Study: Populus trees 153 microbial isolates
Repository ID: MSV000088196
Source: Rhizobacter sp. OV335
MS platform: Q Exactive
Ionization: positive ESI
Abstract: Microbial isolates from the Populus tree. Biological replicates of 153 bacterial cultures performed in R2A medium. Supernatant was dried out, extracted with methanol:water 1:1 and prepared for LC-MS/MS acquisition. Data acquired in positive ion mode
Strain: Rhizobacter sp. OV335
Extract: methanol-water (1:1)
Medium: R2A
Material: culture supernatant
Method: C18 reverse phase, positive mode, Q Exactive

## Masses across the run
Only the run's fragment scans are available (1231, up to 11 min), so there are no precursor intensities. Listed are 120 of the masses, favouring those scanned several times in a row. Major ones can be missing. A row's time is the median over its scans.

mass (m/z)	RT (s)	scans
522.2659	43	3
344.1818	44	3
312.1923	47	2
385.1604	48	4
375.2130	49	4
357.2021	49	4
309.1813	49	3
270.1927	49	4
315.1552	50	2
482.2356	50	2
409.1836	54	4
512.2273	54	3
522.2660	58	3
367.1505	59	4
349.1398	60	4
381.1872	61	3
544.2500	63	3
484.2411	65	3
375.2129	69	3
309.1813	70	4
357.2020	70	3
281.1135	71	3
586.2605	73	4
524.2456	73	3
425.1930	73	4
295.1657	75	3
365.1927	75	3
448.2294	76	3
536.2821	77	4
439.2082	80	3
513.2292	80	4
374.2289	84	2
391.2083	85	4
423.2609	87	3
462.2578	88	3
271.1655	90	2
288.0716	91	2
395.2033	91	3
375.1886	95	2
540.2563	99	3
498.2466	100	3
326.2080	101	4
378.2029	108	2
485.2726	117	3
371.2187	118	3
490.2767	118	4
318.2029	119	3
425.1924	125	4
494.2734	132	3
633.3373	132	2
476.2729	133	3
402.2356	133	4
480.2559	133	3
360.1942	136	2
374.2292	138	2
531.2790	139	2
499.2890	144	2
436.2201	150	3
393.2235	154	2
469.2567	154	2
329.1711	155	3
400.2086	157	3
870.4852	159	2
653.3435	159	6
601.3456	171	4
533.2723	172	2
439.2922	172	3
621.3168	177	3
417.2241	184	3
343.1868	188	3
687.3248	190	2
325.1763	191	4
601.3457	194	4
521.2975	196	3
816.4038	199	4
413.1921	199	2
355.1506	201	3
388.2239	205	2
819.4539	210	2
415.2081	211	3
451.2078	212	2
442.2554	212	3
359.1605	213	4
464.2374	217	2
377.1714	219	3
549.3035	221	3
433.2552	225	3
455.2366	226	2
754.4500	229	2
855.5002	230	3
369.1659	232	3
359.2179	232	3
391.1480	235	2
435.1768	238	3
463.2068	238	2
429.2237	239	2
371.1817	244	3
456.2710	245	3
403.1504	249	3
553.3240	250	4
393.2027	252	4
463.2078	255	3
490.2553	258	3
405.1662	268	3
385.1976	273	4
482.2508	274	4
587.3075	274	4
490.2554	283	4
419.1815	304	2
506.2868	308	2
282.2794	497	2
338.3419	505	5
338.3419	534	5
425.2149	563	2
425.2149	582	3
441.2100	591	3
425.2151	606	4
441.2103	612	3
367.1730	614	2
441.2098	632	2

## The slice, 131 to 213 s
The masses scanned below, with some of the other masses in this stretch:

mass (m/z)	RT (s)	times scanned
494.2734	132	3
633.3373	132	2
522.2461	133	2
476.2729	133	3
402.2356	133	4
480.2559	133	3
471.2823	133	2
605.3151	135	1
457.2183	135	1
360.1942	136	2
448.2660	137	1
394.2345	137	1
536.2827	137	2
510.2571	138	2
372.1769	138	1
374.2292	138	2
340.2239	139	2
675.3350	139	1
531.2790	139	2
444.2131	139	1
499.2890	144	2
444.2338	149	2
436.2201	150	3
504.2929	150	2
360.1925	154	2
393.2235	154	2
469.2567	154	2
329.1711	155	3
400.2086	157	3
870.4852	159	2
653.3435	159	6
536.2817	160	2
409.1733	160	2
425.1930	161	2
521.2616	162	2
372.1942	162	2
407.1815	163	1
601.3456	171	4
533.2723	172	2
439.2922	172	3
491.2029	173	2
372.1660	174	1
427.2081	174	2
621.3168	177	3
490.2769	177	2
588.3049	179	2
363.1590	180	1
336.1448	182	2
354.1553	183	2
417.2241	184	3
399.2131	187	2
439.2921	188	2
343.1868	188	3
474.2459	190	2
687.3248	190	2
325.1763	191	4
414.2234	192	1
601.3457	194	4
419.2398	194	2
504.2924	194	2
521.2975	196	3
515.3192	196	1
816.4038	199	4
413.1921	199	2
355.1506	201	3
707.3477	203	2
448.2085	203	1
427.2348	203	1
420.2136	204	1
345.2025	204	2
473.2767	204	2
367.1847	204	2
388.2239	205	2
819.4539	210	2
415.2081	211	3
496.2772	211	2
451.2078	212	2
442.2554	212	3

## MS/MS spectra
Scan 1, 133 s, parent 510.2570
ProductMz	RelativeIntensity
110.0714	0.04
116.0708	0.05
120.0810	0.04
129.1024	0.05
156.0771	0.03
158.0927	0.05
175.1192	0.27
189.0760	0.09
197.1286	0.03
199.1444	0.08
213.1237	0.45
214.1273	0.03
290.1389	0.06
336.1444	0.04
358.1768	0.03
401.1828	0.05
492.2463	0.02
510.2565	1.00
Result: Low-mass fragments fit 158.0927 C6H12N3O2+, 156.0771 C6H10N3O2+, 116.0708 C5H10NO2+, 110.0714 C5H8N3+. Tentative formulas, best first: C23H36N5O8+ 0.26. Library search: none.

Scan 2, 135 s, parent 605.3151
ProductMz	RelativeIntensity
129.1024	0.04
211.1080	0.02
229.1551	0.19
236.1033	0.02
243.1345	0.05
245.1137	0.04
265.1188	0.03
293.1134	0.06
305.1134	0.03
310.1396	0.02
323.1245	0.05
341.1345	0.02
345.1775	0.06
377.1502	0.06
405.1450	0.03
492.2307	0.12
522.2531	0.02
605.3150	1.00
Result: No formula scored well. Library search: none.

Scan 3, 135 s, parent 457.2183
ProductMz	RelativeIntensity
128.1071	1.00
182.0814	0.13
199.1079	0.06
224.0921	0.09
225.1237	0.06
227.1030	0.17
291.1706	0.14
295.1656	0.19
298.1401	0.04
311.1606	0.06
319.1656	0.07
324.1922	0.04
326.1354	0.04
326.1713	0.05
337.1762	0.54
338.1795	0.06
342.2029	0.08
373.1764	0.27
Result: Best ion formula, uncertain: C21H33N2O9+.
Peak formulas, by exact mass: 373.1764 C20H25N2O5+; 337.1762 C17H25N2O5+ (loss of C4H8O4); 319.1656 C17H23N2O4+ (loss of C4H10O5); 311.1606 C15H23N2O5+ (loss of C6H10O4); 295.1656 C15H23N2O4+ (loss of C6H10O5); 291.1706 C16H23N2O3+ (loss of C5H10O6); 227.1030 C10H15N2O4+; 225.1237 C11H17N2O3+; 224.0921 C11H14NO4+; 199.1079 C9H15N2O3+; 182.0814 C9H12NO3+; 128.1071 C7H14NO+

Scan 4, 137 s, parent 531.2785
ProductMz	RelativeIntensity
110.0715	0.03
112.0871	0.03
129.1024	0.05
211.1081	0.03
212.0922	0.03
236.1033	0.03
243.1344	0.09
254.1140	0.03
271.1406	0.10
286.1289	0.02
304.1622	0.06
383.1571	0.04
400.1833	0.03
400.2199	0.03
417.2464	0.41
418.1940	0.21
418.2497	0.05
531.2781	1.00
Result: Best ion formula, uncertain: C25H40N4NaO7+. This ion alone may not settle the call.
Peak formulas, by exact mass: 531.2781 C25H40N4NaO7+ precursor; 418.1940 C19H29N3NaO6+ (loss of C6H11NO); 417.2464 C20H34N4NaO4+ (loss of C5H6O3); 400.2199 C20H31N3NaO4+ (loss of C5H9NO3); 400.1833 C19H27N3NaO5+ (loss of C6H13NO2); 286.1289 C13H20NO6+; 271.1406 C11H19N4O4+; 254.1140 C11H16N3O4+; 243.1344 C11H19N2O4+; 236.1033 C11H14N3O3+; 212.0922 C10H14NO4+; 211.1081 C10H15N2O3+; 112.0871 C5H10N3+; 110.0715 C5H8N3+

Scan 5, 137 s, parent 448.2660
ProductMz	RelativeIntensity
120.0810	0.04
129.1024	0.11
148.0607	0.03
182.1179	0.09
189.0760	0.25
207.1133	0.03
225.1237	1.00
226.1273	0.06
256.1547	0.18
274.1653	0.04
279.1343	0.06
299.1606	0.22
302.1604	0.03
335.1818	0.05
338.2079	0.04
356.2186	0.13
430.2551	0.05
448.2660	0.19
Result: Ion C20H38N3O8+, likely [M+H]+ of C20H37N3O8; structure open. This scan alone may not settle the call.
Peak formulas, by exact mass: 448.2660 C20H38N3O8+ precursor; 430.2551 C20H36N3O7+ (loss of H2O); 356.2186 C17H30N3O5+ (loss of C3H8O3); 338.2079 C17H28N3O4+; 335.1818 C14H27N2O7+ (loss of C6H11NO); 299.1606 C14H23N2O5+ (loss of C6H15NO3); 256.1547 C13H22NO4+ (loss of C7H16N2O4); 225.1237 C11H17N2O3+; 189.0760 C8H13O5+; 182.1179 C10H16NO2+

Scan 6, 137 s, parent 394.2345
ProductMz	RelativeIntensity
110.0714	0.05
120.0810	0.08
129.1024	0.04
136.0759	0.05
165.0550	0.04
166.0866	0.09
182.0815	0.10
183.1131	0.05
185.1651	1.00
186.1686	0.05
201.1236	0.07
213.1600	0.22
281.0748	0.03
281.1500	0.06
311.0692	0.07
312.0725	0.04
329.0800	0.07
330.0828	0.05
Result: [M+H]+ of C20H31N3O5; a weak lead is Val-Leu-Tyr, CC(C)CC(NC(=O)C(N)C(C)C)C(=O)NC(Cc1ccc(O)cc1)C(=O)O or something close to it. Class: Polypeptides.
Peak formulas, by exact mass: 281.1500 C14H21N2O4+ (loss of C6H11NO); 213.1600 C11H21N2O2+ (loss of C9H11NO3); 201.1236 C9H17N2O3+ (loss of C11H15NO2); 185.1651 C10H21N2O+; 183.1131 C9H15N2O2+; 182.0815 C9H12NO3+; 166.0866 C9H12NO2+; 110.0714 C5H8N3+

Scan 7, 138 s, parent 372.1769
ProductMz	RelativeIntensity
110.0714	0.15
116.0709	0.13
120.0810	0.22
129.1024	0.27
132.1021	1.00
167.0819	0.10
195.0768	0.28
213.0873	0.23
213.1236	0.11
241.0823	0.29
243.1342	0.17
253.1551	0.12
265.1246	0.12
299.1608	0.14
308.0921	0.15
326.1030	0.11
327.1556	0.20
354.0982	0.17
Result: Ion C16H26N3O7+, likely [M+H]+ of C16H25N3O7; structure open.
Peak formulas, by exact mass: 327.1556 C15H23N2O6+ (loss of CH3NO); 299.1608 C14H23N2O5+ (loss of C2H3NO2); 253.1551 C13H21N2O3+ (loss of C3H5NO4); 243.1342 C11H19N2O4+ (loss of C5H7NO3); 241.0823 C10H13N2O5+ (loss of C6H13NO2); 213.1236 C10H17N2O3+ (loss of C6H9NO4); 213.0873 C9H13N2O4+ (loss of C7H13NO3); 195.0768 C9H11N2O3+ (loss of C7H15NO4); 167.0819 C8H11N2O2+; 132.1021 C6H14NO2+; 116.0709 C5H10NO2+; 110.0714 C5H8N3+
Possible structures (probability): 5% CCC(C)C(NC(=O)C(CCC(=O)O)NC(=O)C1CCC(=O)N1)C(=O)O as [M+H]+ (in silico); 4% Glu-Glu-Leu, CC(C)CC(NC(=O)C(CCC(=O)O)NC(=O)C(N)CCC(=O)O)C(=O)O as [M+H-H2O]+; 3% CC(C)CC(NC(=O)C(CCC(=O)O)NC(=O)C1CCC(=O)N1)C(=O)O as [M+H]+ (in silico); 88% none of these

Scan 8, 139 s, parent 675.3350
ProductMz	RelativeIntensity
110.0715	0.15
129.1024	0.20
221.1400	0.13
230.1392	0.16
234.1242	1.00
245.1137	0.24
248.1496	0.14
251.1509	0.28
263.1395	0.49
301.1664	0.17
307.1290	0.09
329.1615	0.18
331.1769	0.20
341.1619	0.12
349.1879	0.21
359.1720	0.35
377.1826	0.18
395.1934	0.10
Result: Best ion formula, uncertain: C32H47N6O10+.
Peak formulas, by exact mass: 395.1934 C18H27N4O6+; 377.1826 C18H25N4O5+; 359.1720 C18H23N4O4+; 349.1879 C17H25N4O4+; 341.1619 C18H21N4O3+; 331.1769 C17H23N4O3+; 329.1615 C17H21N4O3+; 307.1290 C15H19N2O5+; 301.1664 C16H21N4O2+; 263.1395 C14H19N2O3+; 251.1509 C12H19N4O2+; 248.1496 C11H22NO5+; 245.1137 C10H17N2O5+; 234.1242 C12H16N3O2+; 230.1392 C11H20NO4+; 221.1400 C11H17N4O+; 110.0715 C5H8N3+

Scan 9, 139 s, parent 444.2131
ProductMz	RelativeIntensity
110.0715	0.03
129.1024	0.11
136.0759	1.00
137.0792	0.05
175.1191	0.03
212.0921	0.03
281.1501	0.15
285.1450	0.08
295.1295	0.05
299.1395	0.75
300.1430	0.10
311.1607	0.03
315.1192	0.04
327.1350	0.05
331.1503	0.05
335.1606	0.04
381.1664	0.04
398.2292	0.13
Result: [M+H]+ of C23H29N3O6; a weak lead is Tyr-Tyr-Val, CC(C)C(NC(=O)C(Cc1ccc(O)cc1)NC(=O)C(N)Cc1ccc(O)cc1)C(=O)O or something close to it.
Peak formulas, by exact mass: 327.1350 C18H19N2O4+ (loss of C5H11NO2); 299.1395 C17H19N2O3+ (loss of C6H11NO3); 295.1295 C14H19N2O5+ (loss of C9H11NO); 285.1450 C13H21N2O5+ (loss of C10H9NO); 281.1501 C14H21N2O4+ (loss of C9H9NO2)

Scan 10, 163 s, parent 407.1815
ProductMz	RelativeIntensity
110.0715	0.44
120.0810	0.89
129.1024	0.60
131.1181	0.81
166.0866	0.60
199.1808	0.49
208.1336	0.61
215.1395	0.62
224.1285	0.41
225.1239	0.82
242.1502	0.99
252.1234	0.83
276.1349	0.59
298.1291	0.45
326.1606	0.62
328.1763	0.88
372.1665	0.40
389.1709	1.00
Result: Composition C20H27N2O7+; not identified further. This ion alone may not settle the call.
Peak formulas, by exact mass: 389.1709 C20H25N2O6+ (loss of H2O); 326.1606 C16H24NO6+ (loss of C4H3NO); 298.1291 C14H20NO6+ (loss of C6H7NO); 276.1349 C16H20O4+•; 252.1234 C13H18NO4+ (loss of C7H9NO3); 225.1239 C11H17N2O3+ (loss of C9H10O4); 224.1285 C12H18NO3+ (loss of C8H9NO4); 215.1395 C10H19N2O3+ (loss of C10H8O4); 208.1336 C12H18NO2+ (loss of C8H9NO5); 166.0866 C9H12NO2+; 131.1181 C6H15N2O+

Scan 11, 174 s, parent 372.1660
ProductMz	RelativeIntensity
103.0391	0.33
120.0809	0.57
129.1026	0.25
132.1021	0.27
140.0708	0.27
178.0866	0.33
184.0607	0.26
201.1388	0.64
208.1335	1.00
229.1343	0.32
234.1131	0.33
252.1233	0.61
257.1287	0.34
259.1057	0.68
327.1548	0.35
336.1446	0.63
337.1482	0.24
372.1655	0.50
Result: Ion C17H26NO8+, likely [M+H]+ of C17H25NO8; structure open.
Peak formulas, by exact mass: 372.1655 C17H26NO8+ precursor; 336.1446 C17H22NO6+ (loss of 2 H2O); 259.1057 C11H17NO6+•; 252.1233 C13H18NO4+ (loss of C4H8O4); 234.1131 C13H16NO3+ (loss of C4H10O5); 208.1335 C12H18NO2+ (loss of C5H8O6); 184.0607 C8H10NO4+ (loss of C9H16O4); 178.0866 C10H12NO2+ (loss of C7H14O6); 140.0708 C7H10NO2+; 132.1021 C6H14NO2+; 103.0391 C4H7O3+

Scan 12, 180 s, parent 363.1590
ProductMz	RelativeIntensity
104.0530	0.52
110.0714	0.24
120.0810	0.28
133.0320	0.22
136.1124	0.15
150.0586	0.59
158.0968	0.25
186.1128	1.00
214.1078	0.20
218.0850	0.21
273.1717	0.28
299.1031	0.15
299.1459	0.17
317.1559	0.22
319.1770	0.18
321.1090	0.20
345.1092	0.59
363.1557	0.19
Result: Ion C15H27N2O6S+, likely [M+H]+ of C15H26N2O6S; structure open. Class: Carboxylic acids and derivatives.
Peak formulas, by exact mass: 363.1557 C15H27N2O6S+ precursor; 218.0850 C9H16NO3S+ (loss of C6H11NO3); 214.1078 C10H16NO4+ (loss of C5H11NO2S); 186.1128 C9H16NO3+ (loss of C6H11NO3S); 158.0968 C11H12N+; 150.0586 C5H12NO2S+; 136.1124 C9H14N+; 133.0320 C5H9O2S+; 104.0530 C4H10NS+

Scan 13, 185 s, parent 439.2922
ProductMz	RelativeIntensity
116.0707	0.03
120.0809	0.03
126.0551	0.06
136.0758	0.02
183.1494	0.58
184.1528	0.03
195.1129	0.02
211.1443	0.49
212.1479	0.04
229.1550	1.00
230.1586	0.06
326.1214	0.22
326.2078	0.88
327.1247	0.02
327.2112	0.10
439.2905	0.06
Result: Ion C22H39N4O5+, likely [M+H]+ of C22H38N4O5; structure open. Class: Polypeptides.
Peak formulas, by exact mass: 439.2905 C22H39N4O5+ precursor; 326.2078 C16H28N3O4+ (loss of C6H11NO); 229.1550 C11H21N2O3+; 211.1443 C11H19N2O2+; 183.1494 C10H19N2O+; 126.0551 C6H8NO2+
Possible structures for C22H38N4O5 [M+H]+ (probability): 9% CC(C)CC(N)C(=O)N1CCCC1C(=O)N1CCCC1C(=O)NC(CC(C)C)C(=O)O; 7% CCC(C)C(N)C(=O)N1CCCC1C(=O)N1CCCC1C(=O)NC(CC(C)C)C(=O)O (in silico); 4% CCC(C)C(NC(=O)C1CCCN1C(=O)C1CCCN1C(=O)C(N)CC(C)C)C(=O)O (in silico); 4% CCC(C)C(N)C(=O)N1CCCC1C(=O)N1CCCC1C(=O)NC(C(=O)O)C(C)CC (in silico); 76% none of these

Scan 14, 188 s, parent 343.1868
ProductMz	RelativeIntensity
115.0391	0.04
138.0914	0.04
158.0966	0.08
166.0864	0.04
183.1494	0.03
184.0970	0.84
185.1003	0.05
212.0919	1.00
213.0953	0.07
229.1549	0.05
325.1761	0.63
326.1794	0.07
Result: Ion C16H27N2O6+, likely [M+H]+ of C16H26N2O6; structure open.
Peak formulas, by exact mass: 325.1761 C16H25N2O5+ (loss of H2O); 229.1549 C11H21N2O3+ (loss of C5H6O3); 212.0919 C10H14NO4+ (loss of C6H13NO2); 184.0970 C9H14NO3+ (loss of C7H13NO3); 166.0864 C9H12NO2+ (loss of C7H15NO4); 158.0966 C11H12N+; 115.0391 C5H7O3+
Possible structures for C16H26N2O6 [M+H]+ (probability): 7% CCC(C)C(NC(=O)C1CCCN1C(=O)CCCC(=O)O)C(=O)O (in silico); 5% CC(C)CC(NC(=O)C1CCCN1C(=O)CCCC(=O)O)C(=O)O (in silico); 88% none of these

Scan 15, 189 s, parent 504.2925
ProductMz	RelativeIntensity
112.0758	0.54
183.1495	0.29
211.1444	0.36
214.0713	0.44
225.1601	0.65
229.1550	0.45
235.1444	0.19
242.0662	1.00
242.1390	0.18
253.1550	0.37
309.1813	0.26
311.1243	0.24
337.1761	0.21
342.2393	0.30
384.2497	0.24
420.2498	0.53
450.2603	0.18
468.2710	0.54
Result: Ion C23H42N3O9+, likely [M+H]+ of C23H41N3O9; structure open.
Peak formulas, by exact mass: 468.2710 C23H38N3O7+ (loss of 2 H2O); 450.2603 C23H36N3O6+ (loss of 3 H2O); 420.2498 C22H34N3O5+; 384.2497 C19H34N3O5+ (loss of C4H8O4); 342.2393 C17H32N3O4+ (loss of C6H10O5); 309.1813 C16H25N2O4+ (loss of C7H17NO5); 253.1550 C13H21N2O3+; 242.1390 C12H20NO4+; 242.0662 C10H12NO6+; 235.1444 C13H19N2O2+; 229.1550 C11H21N2O3+; 225.1601 C12H21N2O2+; 214.0713 C9H12NO5+; 211.1444 C11H19N2O2+; 183.1495 C10H19N2O+; 112.0758 C6H10NO+

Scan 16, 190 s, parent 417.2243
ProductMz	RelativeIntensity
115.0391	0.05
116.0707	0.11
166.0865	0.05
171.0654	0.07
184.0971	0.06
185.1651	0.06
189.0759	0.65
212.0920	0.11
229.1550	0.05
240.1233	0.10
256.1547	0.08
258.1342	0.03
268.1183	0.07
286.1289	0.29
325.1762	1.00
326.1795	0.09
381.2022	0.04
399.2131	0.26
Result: Ion C19H33N2O8+, likely [M+H]+ of C19H32N2O8; structure open. Class: Carboxylic acids and derivatives.
Peak formulas, by exact mass: 399.2131 C19H31N2O7+ (loss of H2O); 325.1762 C16H25N2O5+ (loss of C3H8O3); 286.1289 C13H20NO6+ (loss of C6H13NO2); 268.1183 C13H18NO5+ (loss of C6H15NO3); 256.1547 C13H22NO4+ (loss of C6H11NO4); 240.1233 C12H18NO4+ (loss of C7H15NO4); 229.1550 C11H21N2O3+ (loss of C8H12O5); 212.0920 C10H14NO4+; 189.0759 C8H13O5+; 185.1651 C10H21N2O+; 184.0971 C9H14NO3+; 171.0654 C8H11O4+; 166.0865 C9H12NO2+; 116.0707 C5H10NO2+; 115.0391 C5H7O3+

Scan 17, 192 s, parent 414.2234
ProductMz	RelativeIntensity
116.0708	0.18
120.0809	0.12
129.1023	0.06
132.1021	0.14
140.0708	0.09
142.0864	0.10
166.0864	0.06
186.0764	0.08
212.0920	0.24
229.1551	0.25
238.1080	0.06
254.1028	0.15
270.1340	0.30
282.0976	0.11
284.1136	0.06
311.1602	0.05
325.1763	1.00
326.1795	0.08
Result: Ion C19H32N3O7+, likely [M+H]+ of C19H31N3O7; structure open.
Peak formulas, by exact mass: 325.1763 C16H25N2O5+ (loss of C3H7NO2); 311.1602 C15H23N2O5+ (loss of C4H9NO2); 284.1136 C13H18NO6+ (loss of C6H14N2O); 282.0976 C13H16NO6+ (loss of C6H16N2O); 270.1340 C13H20NO5+ (loss of C6H12N2O2); 254.1028 C12H16NO5+ (loss of C7H16N2O2); 238.1080 C12H16NO4+ (loss of C7H16N2O3); 229.1551 C11H21N2O3+ (loss of C8H11NO4); 212.0920 C10H14NO4+; 186.0764 C8H12NO4+; 166.0864 C9H12NO2+; 142.0864 C7H12NO2+; 140.0708 C7H10NO2+; 132.1021 C6H14NO2+; 116.0708 C5H10NO2+

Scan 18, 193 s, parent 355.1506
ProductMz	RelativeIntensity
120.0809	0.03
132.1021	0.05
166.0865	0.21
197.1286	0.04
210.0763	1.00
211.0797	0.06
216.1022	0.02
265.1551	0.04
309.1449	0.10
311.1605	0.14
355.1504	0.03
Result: Ion C16H23N2O7+, likely [M+H]+ of C16H22N2O7; structure open. Class: Carboxylic acids and derivatives.
Peak formulas, by exact mass: 355.1504 C16H23N2O7+ precursor; 311.1605 C15H23N2O5+ (loss of CO2); 309.1449 C15H21N2O5+ (loss of CH2O2); 210.0763 C10H12NO4+ (loss of C6H11NO3); 166.0865 C9H12NO2+ (loss of C7H11NO5); 132.1021 C6H14NO2+

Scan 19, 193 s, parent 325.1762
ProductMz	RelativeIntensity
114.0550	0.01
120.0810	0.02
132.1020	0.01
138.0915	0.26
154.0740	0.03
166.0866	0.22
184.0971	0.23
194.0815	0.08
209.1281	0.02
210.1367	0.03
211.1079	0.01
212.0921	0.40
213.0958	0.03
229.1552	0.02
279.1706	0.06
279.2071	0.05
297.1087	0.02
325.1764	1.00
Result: Appears at about the same time as scan 14, and the two masses fit one molecule, C16H26N2O6, as [M+H]+ there and [M+H-H2O]+ here. So this ion is probably C16H25N2O5+.
Peak formulas, by exact mass: 325.1764 C16H25N2O5+ precursor; 279.1706 C15H23N2O3+ (loss of CH2O2); 229.1552 C11H21N2O3+ (loss of C5H4O2); 212.0921 C10H14NO4+ (loss of C6H11NO); 209.1281 C11H17N2O2+ (loss of C5H8O3); 194.0815 C10H12NO3+ (loss of C6H13NO2); 184.0971 C9H14NO3+ (loss of C7H11NO2); 166.0866 C9H12NO2+ (loss of C7H13NO3); 138.0915 C8H12NO+ (loss of C8H13NO4)

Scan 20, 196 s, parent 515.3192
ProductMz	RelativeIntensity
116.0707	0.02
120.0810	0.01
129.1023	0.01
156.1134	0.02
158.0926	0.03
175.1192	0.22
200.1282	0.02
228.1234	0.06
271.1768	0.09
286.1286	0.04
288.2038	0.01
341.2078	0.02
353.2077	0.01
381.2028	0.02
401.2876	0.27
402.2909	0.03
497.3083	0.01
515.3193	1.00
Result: Ion C23H43N6O7+, likely [M+H]+ of C23H42N6O7; structure open.
Peak formulas, by exact mass: 515.3193 C23H43N6O7+ precursor; 497.3083 C23H41N6O6+ (loss of H2O); 401.2876 C18H37N6O4+ (loss of C5H6O3); 381.2028 C19H29N2O6+ (loss of C4H14N4O); 353.2077 C18H29N2O5+ (loss of C5H14N4O2); 341.2078 C17H29N2O5+ (loss of C6H14N4O2); 288.2038 C12H26N5O3+; 286.1286 C13H20NO6+; 271.1768 C12H23N4O3+; 228.1234 C11H18NO4+; 200.1282 C10H18NO3+; 175.1192 C6H15N4O2+; 158.0926 C6H12N3O2+; 156.1134 C7H14N3O+; 116.0707 C5H10NO2+

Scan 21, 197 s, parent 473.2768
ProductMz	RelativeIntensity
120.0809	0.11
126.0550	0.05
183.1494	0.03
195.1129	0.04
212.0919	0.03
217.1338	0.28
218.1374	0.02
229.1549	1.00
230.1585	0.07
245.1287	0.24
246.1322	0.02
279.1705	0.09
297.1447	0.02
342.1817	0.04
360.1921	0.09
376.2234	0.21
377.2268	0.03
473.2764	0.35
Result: Ion C25H37N4O5+, likely [M+H]+ of C25H36N4O5; structure open. Class: Polypeptides.
Peak formulas, by exact mass: 473.2764 C25H37N4O5+ precursor; 376.2234 C20H30N3O4+ (loss of C5H7NO); 360.1921 C19H26N3O4+ (loss of C6H11NO); 342.1817 C19H24N3O3+ (loss of C6H13NO2); 279.1705 C15H23N2O3+ (loss of C10H14N2O2); 245.1287 C14H17N2O2+; 229.1549 C11H21N2O3+; 217.1338 C13H17N2O+; 195.1129 C10H15N2O2+; 126.0550 C6H8NO2+
Possible structures for C25H36N4O5 [M+H]+ (probability): 19% CCC(C)C(NC(=O)C1CCCN1C(=O)C(Cc1ccccc1)NC(=O)C1CCCN1)C(=O)O (in silico); 3% CC(C)CC(NC(=O)C1CCCN1C(=O)C(Cc1ccccc1)NC(=O)C1CCCN1)C(=O)O (in silico); 78% none of these

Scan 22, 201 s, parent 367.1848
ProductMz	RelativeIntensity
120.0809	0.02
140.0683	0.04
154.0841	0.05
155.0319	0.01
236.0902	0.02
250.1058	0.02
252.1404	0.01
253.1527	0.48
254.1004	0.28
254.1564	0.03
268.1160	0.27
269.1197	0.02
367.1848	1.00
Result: Ion C16H28N2NaO6+, likely [M+Na]+ of C16H28N2O6; structure open. Class: Carboxylic acids and derivatives.
Peak formulas, by exact mass: 367.1848 C16H28N2NaO6+ precursor; 268.1160 C11H19NNaO5+ (loss of C5H9NO); 254.1004 C10H17NNaO5+ (loss of C6H11NO); 253.1527 C11H22N2NaO3+ (loss of C5H6O3); 154.0841 C6H13NNaO2+; 140.0683 C5H11NNaO2+
Possible structures for C16H28N2O6 [M+Na]+ (probability): 7% CC(C)CC(NC(=O)CCCC(=O)O)C(=O)NC(C(=O)O)C(C)C (in silico); 3% CC(C)CC(NC(=O)C(NC(=O)CCCC(=O)O)C(C)C)C(=O)O (in silico); 90% none of these

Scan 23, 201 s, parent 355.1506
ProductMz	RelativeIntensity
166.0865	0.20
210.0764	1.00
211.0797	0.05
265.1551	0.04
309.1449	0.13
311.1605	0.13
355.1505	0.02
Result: Ion C16H23N2O7+, likely [M+H]+ of C16H22N2O7; structure open. Class: Carboxylic acids and derivatives.
Peak formulas, by exact mass: 355.1505 C16H23N2O7+ precursor; 311.1605 C15H23N2O5+ (loss of CO2); 309.1449 C15H21N2O5+ (loss of CH2O2); 265.1551 C14H21N2O3+ (loss of C2H2O4); 210.0764 C10H12NO4+ (loss of C6H11NO3); 166.0865 C9H12NO2+ (loss of C7H11NO5)

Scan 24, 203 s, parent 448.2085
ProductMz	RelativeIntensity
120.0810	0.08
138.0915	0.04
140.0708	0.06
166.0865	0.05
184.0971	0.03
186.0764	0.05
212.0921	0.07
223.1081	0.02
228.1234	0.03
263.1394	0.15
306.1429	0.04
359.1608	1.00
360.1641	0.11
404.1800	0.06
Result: Ion C22H30N3O7+, likely [M+H]+ of C22H29N3O7; structure open.
Peak formulas, by exact mass: 359.1608 C19H23N2O5+ (loss of C3H7NO2); 263.1394 C14H19N2O3+ (loss of C8H11NO4); 212.0921 C10H14NO4+; 186.0764 C8H12NO4+; 166.0865 C9H12NO2+; 140.0708 C7H10NO2+

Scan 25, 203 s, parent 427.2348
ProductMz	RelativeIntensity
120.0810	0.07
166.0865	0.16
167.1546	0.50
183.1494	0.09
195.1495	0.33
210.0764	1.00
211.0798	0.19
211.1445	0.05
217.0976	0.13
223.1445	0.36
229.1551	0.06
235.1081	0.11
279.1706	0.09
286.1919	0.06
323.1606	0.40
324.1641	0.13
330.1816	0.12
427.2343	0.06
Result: Ion C23H31N4O4+, likely [M+H]+ of C23H30N4O4; structure open. This scan alone may not settle the call.
Peak formulas, by exact mass: 427.2343 C23H31N4O4+ precursor; 330.1816 C18H24N3O3+ (loss of C5H7NO); 286.1919 C17H24N3O+ (loss of C6H7NO3); 279.1706 C15H23N2O3+ (loss of C8H8N2O); 235.1081 C12H15N2O3+ (loss of C11H16N2O); 229.1551 C11H21N2O3+ (loss of C12H10N2O); 223.1445 C12H19N2O2+; 217.0976 C12H13N2O2+; 211.1445 C11H19N2O2+; 210.0764 C10H12NO4+; 195.1495 C11H19N2O+; 183.1494 C10H19N2O+; 167.1546 C10H19N2+; 166.0865 C9H12NO2+

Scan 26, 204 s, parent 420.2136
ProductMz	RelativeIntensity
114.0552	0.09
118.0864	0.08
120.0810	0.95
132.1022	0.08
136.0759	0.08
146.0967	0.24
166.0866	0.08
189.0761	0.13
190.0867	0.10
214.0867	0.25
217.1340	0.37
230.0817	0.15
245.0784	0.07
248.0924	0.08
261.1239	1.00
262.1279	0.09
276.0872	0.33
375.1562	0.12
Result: Ion C21H30N3O6+, likely [M+H]+ of C21H29N3O6; structure open. This scan alone may not settle the call.
Peak formulas, by exact mass: 375.1562 C19H23N2O6+ (loss of C2H7N); 276.0872 C14H14NO5+ (loss of C7H16N2O); 261.1239 C14H17N2O3+ (loss of C7H13NO3); 248.0924 C13H14NO4+ (loss of C8H16N2O2); 230.0817 C13H12NO3+ (loss of C8H18N2O3); 217.1340 C13H17N2O+; 214.0867 C13H12NO2+; 190.0867 C11H12NO2+; 189.0761 C8H13O5+; 166.0866 C9H12NO2+; 146.0967 C10H12N+; 132.1022 C6H14NO2+; 118.0864 C5H12NO2+; 114.0552 C5H8NO2+

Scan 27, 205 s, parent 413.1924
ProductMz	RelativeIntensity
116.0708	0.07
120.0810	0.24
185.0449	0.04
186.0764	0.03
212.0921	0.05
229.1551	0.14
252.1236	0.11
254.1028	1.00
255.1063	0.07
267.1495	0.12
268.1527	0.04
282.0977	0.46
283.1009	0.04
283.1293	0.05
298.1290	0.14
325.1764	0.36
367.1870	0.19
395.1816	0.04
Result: Ion C19H29N2O8+, likely [M+H]+ of C19H28N2O8; structure open.
Peak formulas, by exact mass: 367.1870 C18H27N2O6+ (loss of CH2O2); 325.1764 C16H25N2O5+ (loss of C3H4O3); 298.1290 C14H20NO6+ (loss of C5H9NO2); 283.1293 C13H19N2O5+ (loss of C6H10O3); 282.0977 C13H16NO6+ (loss of C6H13NO2); 267.1495 C17H19N2O+; 254.1028 C12H16NO5+ (loss of C7H13NO3); 252.1236 C13H18NO4+ (loss of C6H11NO4); 229.1551 C11H21N2O3+ (loss of C8H8O5); 212.0921 C10H14NO4+; 185.0449 C8H9O5+; 116.0708 C5H10NO2+

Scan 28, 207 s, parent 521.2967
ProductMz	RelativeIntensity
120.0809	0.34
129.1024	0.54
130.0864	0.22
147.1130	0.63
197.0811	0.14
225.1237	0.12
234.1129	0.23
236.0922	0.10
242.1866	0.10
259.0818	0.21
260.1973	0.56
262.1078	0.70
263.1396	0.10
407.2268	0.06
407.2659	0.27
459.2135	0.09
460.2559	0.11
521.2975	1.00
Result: Ion C26H41N4O7+, likely [M+H]+ of C26H40N4O7; structure open.
Peak formulas, by exact mass: 521.2975 C26H41N4O7+ precursor; 460.2559 C25H36N2O6+•; 407.2659 C21H35N4O4+ (loss of C5H6O3); 263.1396 C14H19N2O3+; 262.1078 C14H16NO4+; 260.1973 C12H26N3O3+; 242.1866 C12H24N3O2+; 236.0922 C12H14NO4+; 234.1129 C13H16NO3+; 225.1237 C11H17N2O3+; 197.0811 C10H13O4+; 147.1130 C6H15N2O2+; 130.0864 C6H12NO2+

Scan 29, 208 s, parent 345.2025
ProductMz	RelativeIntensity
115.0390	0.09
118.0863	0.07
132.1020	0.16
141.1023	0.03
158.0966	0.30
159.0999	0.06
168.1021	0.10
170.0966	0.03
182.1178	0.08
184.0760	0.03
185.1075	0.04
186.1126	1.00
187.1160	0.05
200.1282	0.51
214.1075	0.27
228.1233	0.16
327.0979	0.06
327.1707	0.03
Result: Comes out with scan 22, and the two masses fit one molecule, C16H28N2O6, as [M+Na]+ there and [M+H]+ here. The ion is then C16H29N2O6+.
Peak formulas, by exact mass: 228.1233 C11H18NO4+ (loss of C5H11NO2); 214.1075 C10H16NO4+ (loss of C6H13NO2); 200.1282 C10H18NO3+ (loss of C6H11NO3); 186.1126 C9H16NO3+ (loss of C7H13NO3); 182.1178 C10H16NO2+ (loss of C6H13NO4); 168.1021 C9H14NO2+ (loss of C7H15NO4); 158.0966 C11H12N+; 132.1020 C6H14NO2+; 118.0863 C5H12NO2+; 115.0390 C5H7O3+

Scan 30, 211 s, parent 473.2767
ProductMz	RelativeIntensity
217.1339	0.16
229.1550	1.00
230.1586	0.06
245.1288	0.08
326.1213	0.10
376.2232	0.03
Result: Ion C25H37N4O5+, likely [M+H]+ of C25H36N4O5; structure open. Class: Polypeptides.
Peak formulas, by exact mass: 245.1288 C14H17N2O2+; 229.1550 C11H21N2O3+; 217.1339 C13H17N2O+
Possible structures for C25H36N4O5 [M+H]+ (probability): 19% CCC(C)C(NC(=O)C1CCCN1C(=O)C(Cc1ccccc1)NC(=O)C1CCCN1)C(=O)O (in silico); 3% CC(C)CC(NC(=O)C1CCCN1C(=O)C(Cc1ccccc1)NC(=O)C1CCCN1)C(=O)O (in silico); 78% none of these

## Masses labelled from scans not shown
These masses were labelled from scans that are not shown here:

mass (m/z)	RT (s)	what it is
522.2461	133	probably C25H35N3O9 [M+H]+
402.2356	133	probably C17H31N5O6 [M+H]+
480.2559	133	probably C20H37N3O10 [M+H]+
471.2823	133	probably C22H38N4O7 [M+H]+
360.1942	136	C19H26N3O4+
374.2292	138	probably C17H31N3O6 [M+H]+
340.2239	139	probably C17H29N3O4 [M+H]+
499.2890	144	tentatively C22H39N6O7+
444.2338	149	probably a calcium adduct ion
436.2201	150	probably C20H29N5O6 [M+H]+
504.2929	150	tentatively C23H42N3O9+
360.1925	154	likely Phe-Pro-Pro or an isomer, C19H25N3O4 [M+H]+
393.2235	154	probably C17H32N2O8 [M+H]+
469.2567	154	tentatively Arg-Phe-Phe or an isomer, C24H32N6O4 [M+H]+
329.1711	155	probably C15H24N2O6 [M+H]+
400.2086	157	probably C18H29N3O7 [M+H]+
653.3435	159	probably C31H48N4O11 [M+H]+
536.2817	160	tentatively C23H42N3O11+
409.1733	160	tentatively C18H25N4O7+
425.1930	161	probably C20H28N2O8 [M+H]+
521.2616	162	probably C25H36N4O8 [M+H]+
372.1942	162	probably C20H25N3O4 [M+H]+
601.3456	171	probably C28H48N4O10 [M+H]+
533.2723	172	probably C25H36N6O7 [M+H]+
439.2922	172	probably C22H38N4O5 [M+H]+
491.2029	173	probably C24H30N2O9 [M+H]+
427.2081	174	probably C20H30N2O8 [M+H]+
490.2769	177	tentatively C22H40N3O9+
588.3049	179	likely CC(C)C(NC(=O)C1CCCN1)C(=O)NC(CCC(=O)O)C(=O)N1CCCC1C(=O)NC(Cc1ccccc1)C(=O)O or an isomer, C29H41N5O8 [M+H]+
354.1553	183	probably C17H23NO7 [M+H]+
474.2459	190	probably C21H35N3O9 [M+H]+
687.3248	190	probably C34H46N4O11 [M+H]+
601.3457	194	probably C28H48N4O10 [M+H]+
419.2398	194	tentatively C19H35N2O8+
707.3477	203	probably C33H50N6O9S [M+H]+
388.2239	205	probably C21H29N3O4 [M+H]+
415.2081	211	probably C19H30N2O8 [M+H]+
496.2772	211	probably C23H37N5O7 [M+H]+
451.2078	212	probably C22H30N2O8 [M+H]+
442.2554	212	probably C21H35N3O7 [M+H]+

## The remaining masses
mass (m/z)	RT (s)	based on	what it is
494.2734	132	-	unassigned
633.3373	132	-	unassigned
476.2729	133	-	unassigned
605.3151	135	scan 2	unassigned
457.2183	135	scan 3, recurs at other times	tentatively C21H33N2O9+ (perhaps background, or a peak's tail)
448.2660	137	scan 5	probably C20H37N3O8 [M+H]+
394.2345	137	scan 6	tentatively Val-Leu-Tyr or an isomer, C20H31N3O5 [M+H]+
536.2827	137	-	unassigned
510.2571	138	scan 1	unassigned
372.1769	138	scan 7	probably C16H25N3O7 [M+H]+
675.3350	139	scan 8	tentatively C32H47N6O10+
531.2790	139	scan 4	tentatively C25H40N4NaO7+
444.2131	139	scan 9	tentatively Tyr-Tyr-Val or an isomer, C23H29N3O6 [M+H]+
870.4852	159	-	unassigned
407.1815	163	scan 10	probably C20H27N2O7+
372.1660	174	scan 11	probably C17H25NO8 [M+H]+
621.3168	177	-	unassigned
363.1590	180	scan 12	probably C15H26N2O6S [M+H]+
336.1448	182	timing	probably [M+H-H2O]+ of the molecule that gives 354.1553 (C17H23NO7)
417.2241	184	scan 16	probably C19H32N2O8 [M+H]+
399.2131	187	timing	probably [M+H-H2O]+ of the molecule that gives 417.2241 (C19H32N2O8)
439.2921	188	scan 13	probably C22H38N4O5 [M+H]+
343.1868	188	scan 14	probably C16H26N2O6 [M+H]+
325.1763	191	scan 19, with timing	probably [M+H-H2O]+ of the molecule that gives 343.1868 (C16H26N2O6)
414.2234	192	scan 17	probably C19H31N3O7 [M+H]+
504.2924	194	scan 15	probably C23H41N3O9 [M+H]+
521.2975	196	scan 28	probably C26H40N4O7 [M+H]+
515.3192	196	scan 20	probably C23H42N6O7 [M+H]+
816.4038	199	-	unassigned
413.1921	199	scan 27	probably C19H28N2O8 [M+H]+
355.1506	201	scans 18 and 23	probably C16H22N2O7 [M+H]+
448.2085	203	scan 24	probably C22H29N3O7 [M+H]+
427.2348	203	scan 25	probably C23H30N4O4 [M+H]+
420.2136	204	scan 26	probably C21H29N3O6 [M+H]+
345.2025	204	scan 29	probably C16H28N2O6 [M+H]+
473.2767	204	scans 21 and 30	probably C25H36N4O5 [M+H]+
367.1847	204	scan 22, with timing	probably [M+Na]+ of the molecule that gives 345.2025 (C16H28N2O6)
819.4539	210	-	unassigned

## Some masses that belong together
- At 183 s, 2 masses probably come from one molecule, C17H23NO7: 354.1553 [M+H]+ and 336.1448 [M+H-H2O]+.
- At 184 s, 2 masses probably come from one molecule, C19H32N2O8: 417.2241 [M+H]+ and 399.2131 [M+H-H2O]+.
- At 188 s, 2 masses probably come from one molecule, C16H26N2O6: 343.1868 [M+H]+ and 325.1763 [M+H-H2O]+.
- At 204 s, 2 masses probably come from one molecule, C16H28N2O6: 345.2025 [M+H]+ and 367.1847 [M+Na]+.